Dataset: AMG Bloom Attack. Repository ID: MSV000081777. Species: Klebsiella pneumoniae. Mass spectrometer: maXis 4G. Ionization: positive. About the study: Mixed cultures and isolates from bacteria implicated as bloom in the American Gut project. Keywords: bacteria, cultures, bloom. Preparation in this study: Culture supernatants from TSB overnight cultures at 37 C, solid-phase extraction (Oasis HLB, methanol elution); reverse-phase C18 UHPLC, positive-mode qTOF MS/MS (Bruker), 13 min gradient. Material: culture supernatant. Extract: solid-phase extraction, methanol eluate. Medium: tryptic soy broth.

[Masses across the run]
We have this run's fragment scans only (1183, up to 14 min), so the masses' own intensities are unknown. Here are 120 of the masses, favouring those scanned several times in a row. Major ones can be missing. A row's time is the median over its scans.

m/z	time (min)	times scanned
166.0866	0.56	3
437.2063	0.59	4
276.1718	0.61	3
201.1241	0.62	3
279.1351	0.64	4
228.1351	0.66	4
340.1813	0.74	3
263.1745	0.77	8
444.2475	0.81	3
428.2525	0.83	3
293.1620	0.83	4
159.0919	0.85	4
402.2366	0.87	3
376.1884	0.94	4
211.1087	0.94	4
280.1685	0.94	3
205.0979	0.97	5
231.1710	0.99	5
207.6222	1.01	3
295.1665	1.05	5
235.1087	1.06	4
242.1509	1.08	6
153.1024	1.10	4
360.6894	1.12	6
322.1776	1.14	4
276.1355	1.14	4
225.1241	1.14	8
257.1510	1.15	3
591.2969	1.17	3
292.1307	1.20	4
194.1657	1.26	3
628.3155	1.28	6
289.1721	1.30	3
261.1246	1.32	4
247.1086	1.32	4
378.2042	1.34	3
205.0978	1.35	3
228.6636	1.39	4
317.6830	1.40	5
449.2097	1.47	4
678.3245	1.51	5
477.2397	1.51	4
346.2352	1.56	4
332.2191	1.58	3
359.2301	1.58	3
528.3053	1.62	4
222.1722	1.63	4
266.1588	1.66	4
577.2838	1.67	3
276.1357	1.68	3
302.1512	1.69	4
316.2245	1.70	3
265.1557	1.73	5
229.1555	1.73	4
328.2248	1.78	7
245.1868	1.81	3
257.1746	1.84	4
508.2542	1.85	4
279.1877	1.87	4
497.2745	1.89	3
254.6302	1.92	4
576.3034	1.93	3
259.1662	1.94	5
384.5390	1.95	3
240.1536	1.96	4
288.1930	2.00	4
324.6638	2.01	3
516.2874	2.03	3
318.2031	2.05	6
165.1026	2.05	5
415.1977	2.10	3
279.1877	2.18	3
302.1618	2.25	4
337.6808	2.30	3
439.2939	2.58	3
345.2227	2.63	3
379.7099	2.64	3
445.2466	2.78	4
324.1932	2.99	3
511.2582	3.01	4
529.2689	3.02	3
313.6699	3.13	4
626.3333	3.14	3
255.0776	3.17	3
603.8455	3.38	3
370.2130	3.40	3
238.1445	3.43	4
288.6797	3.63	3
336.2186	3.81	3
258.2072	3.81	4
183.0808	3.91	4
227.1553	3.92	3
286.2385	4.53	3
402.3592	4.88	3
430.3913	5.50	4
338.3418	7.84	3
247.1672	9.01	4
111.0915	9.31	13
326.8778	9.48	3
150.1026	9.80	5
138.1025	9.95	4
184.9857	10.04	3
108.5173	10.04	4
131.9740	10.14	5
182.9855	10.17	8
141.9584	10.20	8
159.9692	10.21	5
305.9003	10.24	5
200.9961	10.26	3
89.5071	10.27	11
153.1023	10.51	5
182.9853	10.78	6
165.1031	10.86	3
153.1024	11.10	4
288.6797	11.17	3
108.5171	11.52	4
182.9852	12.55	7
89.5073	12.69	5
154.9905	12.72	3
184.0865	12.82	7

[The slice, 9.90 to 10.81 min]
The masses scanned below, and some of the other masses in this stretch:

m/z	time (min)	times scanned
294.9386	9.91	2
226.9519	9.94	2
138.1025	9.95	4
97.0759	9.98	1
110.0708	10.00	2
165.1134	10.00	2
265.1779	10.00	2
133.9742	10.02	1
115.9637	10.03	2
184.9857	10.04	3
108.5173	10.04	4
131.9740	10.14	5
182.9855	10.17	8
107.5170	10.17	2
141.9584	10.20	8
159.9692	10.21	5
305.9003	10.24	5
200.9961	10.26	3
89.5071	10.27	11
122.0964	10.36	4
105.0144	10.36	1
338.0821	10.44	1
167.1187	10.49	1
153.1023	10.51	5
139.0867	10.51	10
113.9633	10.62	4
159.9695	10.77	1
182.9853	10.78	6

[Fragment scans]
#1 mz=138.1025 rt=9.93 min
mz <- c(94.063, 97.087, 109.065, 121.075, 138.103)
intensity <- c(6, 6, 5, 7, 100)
Ion C7H12N3+, likely [M+H]+ of C7H11N3; structure open. Estimated probability 0.95.
Assigned peaks:
  m/z 94.063 C6H8N+ (loss of CH4N2)
  m/z 121.075 C7H9N2+ (loss of NH3)
  m/z 138.103 C7H12N3+ precursor
Candidates for C7H11N3 [M+H]+, with the chance of each:
  4,5,6,7-tetrahydro-1H-indazol-5-amine, NC1CCc2[nH]ncc2C1: 13%
  5-iminocyclohex-3-ene-1-carboximidamide, N=C1C=CCC(C(=N)N)C1: 6%
  4,6-dimethylpyridine-2,3-diamine, Cc1cc(C)c(N)c(N)n1: 5%
  something else: 76%

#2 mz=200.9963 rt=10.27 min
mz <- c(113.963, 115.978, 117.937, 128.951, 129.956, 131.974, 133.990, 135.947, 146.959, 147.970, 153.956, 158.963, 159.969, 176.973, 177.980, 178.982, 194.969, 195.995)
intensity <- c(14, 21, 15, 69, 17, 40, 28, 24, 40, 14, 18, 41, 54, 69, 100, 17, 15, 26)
Reads as inorganic or metal-containing ion. Estimated probability 0.80.

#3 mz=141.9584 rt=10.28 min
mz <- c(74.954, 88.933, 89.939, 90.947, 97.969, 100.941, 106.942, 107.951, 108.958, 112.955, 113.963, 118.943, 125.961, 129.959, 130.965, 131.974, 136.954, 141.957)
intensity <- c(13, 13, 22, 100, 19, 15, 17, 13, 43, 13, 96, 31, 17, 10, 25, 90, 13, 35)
Reads as inorganic or metal-containing ion. Estimated probability 0.80.

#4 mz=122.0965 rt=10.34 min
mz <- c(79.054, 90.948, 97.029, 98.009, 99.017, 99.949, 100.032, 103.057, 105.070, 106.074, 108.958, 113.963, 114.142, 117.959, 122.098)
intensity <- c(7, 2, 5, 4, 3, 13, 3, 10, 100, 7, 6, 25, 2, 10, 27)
The ion is C8H12N+. Estimated probability 0.98.
Assigned peaks:
  m/z 79.054 C6H7+ (loss of C2H5N)
  m/z 105.070 C8H9+ (loss of NH3)

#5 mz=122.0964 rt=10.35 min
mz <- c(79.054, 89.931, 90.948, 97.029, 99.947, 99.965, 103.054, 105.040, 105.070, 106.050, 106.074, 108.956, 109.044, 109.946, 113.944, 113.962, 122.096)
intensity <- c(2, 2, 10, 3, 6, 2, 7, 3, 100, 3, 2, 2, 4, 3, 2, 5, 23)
The ion is C8H12N+. This scan alone may not settle the call. Estimated probability 0.96.
Assigned peaks:
  m/z 105.070 C8H9+ (loss of NH3)
  m/z 122.096 C8H12N+ precursor

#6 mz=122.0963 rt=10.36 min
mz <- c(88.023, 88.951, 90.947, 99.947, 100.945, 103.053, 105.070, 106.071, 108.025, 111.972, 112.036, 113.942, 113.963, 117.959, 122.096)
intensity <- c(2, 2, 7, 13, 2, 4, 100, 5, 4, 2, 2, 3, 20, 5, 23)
The ion is C8H12N+. This scan alone may not settle the call. Estimated probability 0.96.
Assigned peaks:
  m/z 105.070 C8H9+ (loss of NH3)
  m/z 122.096 C8H12N+ precursor

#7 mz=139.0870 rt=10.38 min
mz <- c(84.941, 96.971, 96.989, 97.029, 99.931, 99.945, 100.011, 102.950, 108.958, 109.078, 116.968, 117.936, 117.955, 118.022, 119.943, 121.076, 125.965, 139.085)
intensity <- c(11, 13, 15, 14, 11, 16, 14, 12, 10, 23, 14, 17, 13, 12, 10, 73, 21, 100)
Ion C7H11N2O+, likely [M+H]+ of C7H10N2O; structure open.

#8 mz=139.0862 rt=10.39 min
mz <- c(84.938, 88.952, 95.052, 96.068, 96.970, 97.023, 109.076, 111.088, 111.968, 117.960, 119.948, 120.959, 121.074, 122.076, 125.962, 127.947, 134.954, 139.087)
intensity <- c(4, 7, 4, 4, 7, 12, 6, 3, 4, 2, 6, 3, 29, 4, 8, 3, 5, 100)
The ion is C7H11N2O+. This scan alone may not settle the call.

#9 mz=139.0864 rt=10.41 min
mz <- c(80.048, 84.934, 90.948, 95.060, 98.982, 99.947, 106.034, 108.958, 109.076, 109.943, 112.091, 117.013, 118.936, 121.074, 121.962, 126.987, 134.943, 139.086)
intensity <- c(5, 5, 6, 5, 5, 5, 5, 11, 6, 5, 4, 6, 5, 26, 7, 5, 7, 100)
Ion formula probably C7H11N2O+.

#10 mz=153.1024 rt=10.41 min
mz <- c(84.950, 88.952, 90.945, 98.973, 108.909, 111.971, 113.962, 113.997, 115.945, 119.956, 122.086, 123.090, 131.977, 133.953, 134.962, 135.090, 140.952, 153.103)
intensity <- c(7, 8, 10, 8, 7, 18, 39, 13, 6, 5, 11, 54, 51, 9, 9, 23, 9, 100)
Ion formula probably C8H13N2O+. This scan alone may not settle the call.

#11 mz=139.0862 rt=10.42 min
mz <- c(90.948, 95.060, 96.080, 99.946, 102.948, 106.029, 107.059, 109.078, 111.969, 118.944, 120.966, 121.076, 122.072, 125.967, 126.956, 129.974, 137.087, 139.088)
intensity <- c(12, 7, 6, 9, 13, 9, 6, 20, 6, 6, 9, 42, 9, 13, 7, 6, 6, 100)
Ion formula probably C7H11N2O+.

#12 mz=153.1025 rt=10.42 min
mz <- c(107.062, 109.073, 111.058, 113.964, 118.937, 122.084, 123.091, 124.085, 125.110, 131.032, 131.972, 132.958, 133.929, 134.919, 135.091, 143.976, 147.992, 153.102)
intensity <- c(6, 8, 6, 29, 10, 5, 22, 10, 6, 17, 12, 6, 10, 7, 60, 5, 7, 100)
Ion C8H13N2O+, likely [M+H]+ of C8H12N2O; structure open.

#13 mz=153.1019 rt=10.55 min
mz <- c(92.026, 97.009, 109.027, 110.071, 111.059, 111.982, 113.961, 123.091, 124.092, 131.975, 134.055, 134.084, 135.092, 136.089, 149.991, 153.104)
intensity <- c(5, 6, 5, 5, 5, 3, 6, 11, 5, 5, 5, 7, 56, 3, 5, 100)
Ion C8H13N2O+, likely [M+H]+ of C8H12N2O; structure open. Estimated probability 0.73.
Assigned peaks:
  m/z 123.091 C7H11N2+ (loss of CH2O)
  m/z 135.092 C8H11N2+ (loss of H2O)
  m/z 153.104 C8H13N2O+ precursor
Candidates for C8H12N2O [M+H]+, with the chance of each:
  3-(cyclopropylmethyl)-1,2-dihydropyrazole-3-carbaldehyde, O=CC1(CC2CC2)C=CNN1: 17%
  (2-amino-4,5-dimethyl-3-pyridinyl)methanol, Cc1cnc(N)c(CO)c1C: 5%
  something else: 78%

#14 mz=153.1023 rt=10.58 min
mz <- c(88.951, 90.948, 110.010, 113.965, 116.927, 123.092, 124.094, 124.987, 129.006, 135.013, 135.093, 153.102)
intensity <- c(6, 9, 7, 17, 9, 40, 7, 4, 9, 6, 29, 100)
The ion is C8H13N2O+. This scan alone may not settle the call.

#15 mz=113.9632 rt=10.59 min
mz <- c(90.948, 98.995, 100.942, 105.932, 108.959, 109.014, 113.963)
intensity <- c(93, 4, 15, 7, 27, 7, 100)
Reads as inorganic or metal-containing ion. Estimated probability 0.80.

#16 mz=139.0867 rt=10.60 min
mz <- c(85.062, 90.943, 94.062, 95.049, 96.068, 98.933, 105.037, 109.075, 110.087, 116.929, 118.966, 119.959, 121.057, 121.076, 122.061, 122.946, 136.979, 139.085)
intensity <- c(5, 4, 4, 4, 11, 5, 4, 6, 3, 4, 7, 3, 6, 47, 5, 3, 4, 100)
Ion C7H11N2O+, likely [M+H]+ of C7H10N2O; structure open. Estimated probability 0.96.
Assigned peaks:
  m/z 95.049 C6H7O+ (loss of CH4N2)
  m/z 109.075 C6H9N2+ (loss of CH2O)
  m/z 121.076 C7H9N2+ (loss of H2O)
  m/z 122.061 C7H8NO+ (loss of NH3)
  m/z 139.085 C7H11N2O+ precursor
Candidates for C7H10N2O [M+H]+, with the chance of each:
  3-(2-methyl-1H-imidazol-5-yl)prop-2-en-1-ol, Cc1ncc(C=CCO)[nH]1: 7%
  5,6-diaminobicyclo[2.2.1]hepta-2,4-dien-1-ol, NC1=C2C=CC(O)(C2)C1N: 4%
  something else: 89%

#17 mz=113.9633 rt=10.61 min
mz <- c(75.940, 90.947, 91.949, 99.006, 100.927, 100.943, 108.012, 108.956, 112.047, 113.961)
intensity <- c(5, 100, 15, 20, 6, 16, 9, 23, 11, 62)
Reads as inorganic or metal-containing ion. Estimated probability 0.80.

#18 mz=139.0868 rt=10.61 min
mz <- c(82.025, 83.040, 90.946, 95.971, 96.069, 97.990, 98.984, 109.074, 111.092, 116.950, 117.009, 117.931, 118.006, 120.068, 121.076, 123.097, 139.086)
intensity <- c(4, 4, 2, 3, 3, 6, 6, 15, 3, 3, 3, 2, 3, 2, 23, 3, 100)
Ion C7H11N2O+, likely [M+H]+ of C7H10N2O; structure open.

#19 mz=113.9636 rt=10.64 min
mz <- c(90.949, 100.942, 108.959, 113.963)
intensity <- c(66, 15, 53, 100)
Reads as inorganic or metal-containing ion. Estimated probability 0.80.

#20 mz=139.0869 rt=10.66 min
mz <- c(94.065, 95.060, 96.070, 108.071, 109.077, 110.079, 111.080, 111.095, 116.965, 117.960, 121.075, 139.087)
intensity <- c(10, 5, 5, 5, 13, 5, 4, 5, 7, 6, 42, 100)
Ion C7H11N2O+, likely [M+H]+ of C7H10N2O; structure open. Estimated probability 0.89.
Assigned peaks:
  m/z 94.065 C6H8N+ (loss of CH3NO)
  m/z 95.060 C5H7N2+ (loss of C2H4O)
  m/z 109.077 C6H9N2+ (loss of CH2O)
  m/z 121.075 C7H9N2+ (loss of H2O)
  m/z 139.087 C7H11N2O+ precursor
Candidates for C7H10N2O [M+H]+, with the chance of each:
  2-(3-methylpyrazin-2-yl)ethanol, Cc1nccnc1CCO: 15%
  2-(6-methylpyrazin-2-yl)ethanol, Cc1cncc(CCO)n1: 15%
  2-(5-methylpyrazin-2-yl)ethanol, Cc1cnc(CCO)cn1: 5%
  3-(2-methyl-1H-imidazol-5-yl)prop-2-en-1-ol, Cc1ncc(C=CCO)[nH]1: 3%
  something else: 62%

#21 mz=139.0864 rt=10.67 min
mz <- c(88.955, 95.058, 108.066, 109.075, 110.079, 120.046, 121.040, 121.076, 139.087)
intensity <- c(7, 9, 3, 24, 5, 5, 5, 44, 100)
Ion formula probably C7H11N2O+. Estimated probability 0.73.
Assigned peaks:
  m/z 109.075 C6H9N2+ (loss of CH2O)
  m/z 121.076 C7H9N2+ (loss of H2O)
  m/z 139.087 C7H11N2O+ precursor

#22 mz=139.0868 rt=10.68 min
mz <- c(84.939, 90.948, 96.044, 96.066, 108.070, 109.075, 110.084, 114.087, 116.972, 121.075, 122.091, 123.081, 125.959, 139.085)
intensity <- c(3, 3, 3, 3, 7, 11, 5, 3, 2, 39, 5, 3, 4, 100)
Ion C7H11N2O+, likely [M+H]+ of C7H10N2O; structure open. This scan alone may not settle the call. Estimated probability 0.80.
Assigned peaks:
  m/z 96.044 C5H6NO+ (loss of C2H5N)
  m/z 109.075 C6H9N2+ (loss of CH2O)
  m/z 121.075 C7H9N2+ (loss of H2O)
  m/z 139.085 C7H11N2O+ precursor

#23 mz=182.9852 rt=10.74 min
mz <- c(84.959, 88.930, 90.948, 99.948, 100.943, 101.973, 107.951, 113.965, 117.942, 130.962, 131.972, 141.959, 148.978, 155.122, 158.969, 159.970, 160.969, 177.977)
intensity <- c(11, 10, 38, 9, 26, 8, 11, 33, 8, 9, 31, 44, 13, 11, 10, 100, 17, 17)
Reads as inorganic or metal-containing ion. Estimated probability 0.80.

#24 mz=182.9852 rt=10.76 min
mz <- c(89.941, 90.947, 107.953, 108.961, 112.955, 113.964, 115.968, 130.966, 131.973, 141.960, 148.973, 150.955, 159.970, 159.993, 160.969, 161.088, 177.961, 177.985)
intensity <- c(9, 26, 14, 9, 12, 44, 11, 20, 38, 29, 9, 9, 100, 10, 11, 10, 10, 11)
Reads as inorganic or metal-containing ion. This scan alone may not settle the call. Estimated probability 0.78.

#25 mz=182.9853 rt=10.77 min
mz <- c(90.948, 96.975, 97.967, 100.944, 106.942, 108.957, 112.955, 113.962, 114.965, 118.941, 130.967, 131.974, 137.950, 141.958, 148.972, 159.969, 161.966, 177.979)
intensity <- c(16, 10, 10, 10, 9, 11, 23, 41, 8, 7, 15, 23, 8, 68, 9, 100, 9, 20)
Reads as inorganic or metal-containing ion. Estimated probability 0.80.

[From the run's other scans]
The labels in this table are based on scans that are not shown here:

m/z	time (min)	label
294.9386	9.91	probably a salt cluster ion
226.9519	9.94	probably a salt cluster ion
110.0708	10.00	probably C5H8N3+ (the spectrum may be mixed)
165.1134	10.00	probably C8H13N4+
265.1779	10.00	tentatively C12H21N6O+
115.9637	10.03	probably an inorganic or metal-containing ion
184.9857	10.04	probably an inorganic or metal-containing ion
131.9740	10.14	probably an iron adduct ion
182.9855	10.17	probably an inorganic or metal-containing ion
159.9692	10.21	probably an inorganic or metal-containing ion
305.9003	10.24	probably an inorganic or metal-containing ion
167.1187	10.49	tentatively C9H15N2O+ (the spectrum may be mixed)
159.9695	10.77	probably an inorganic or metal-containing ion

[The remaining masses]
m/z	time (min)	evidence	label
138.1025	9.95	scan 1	probably C7H11N3 [M+H]+
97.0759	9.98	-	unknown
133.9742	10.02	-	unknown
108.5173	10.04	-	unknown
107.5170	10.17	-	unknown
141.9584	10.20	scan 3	probably an inorganic or metal-containing ion
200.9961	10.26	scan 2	probably an inorganic or metal-containing ion
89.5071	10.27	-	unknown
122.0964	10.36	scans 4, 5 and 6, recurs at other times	C8H12N+ (perhaps background, or a peak's tail)
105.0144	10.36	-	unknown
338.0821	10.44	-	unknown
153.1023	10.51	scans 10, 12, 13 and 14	probably C8H12N2O [M+H]+
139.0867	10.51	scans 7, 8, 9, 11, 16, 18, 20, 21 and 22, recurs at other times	probably C7H10N2O [M+H]+ (perhaps background, or a peak's tail)
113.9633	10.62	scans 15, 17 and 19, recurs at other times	probably an inorganic or metal-containing ion (perhaps background, or a peak's tail)
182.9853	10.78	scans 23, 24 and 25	probably an inorganic or metal-containing ion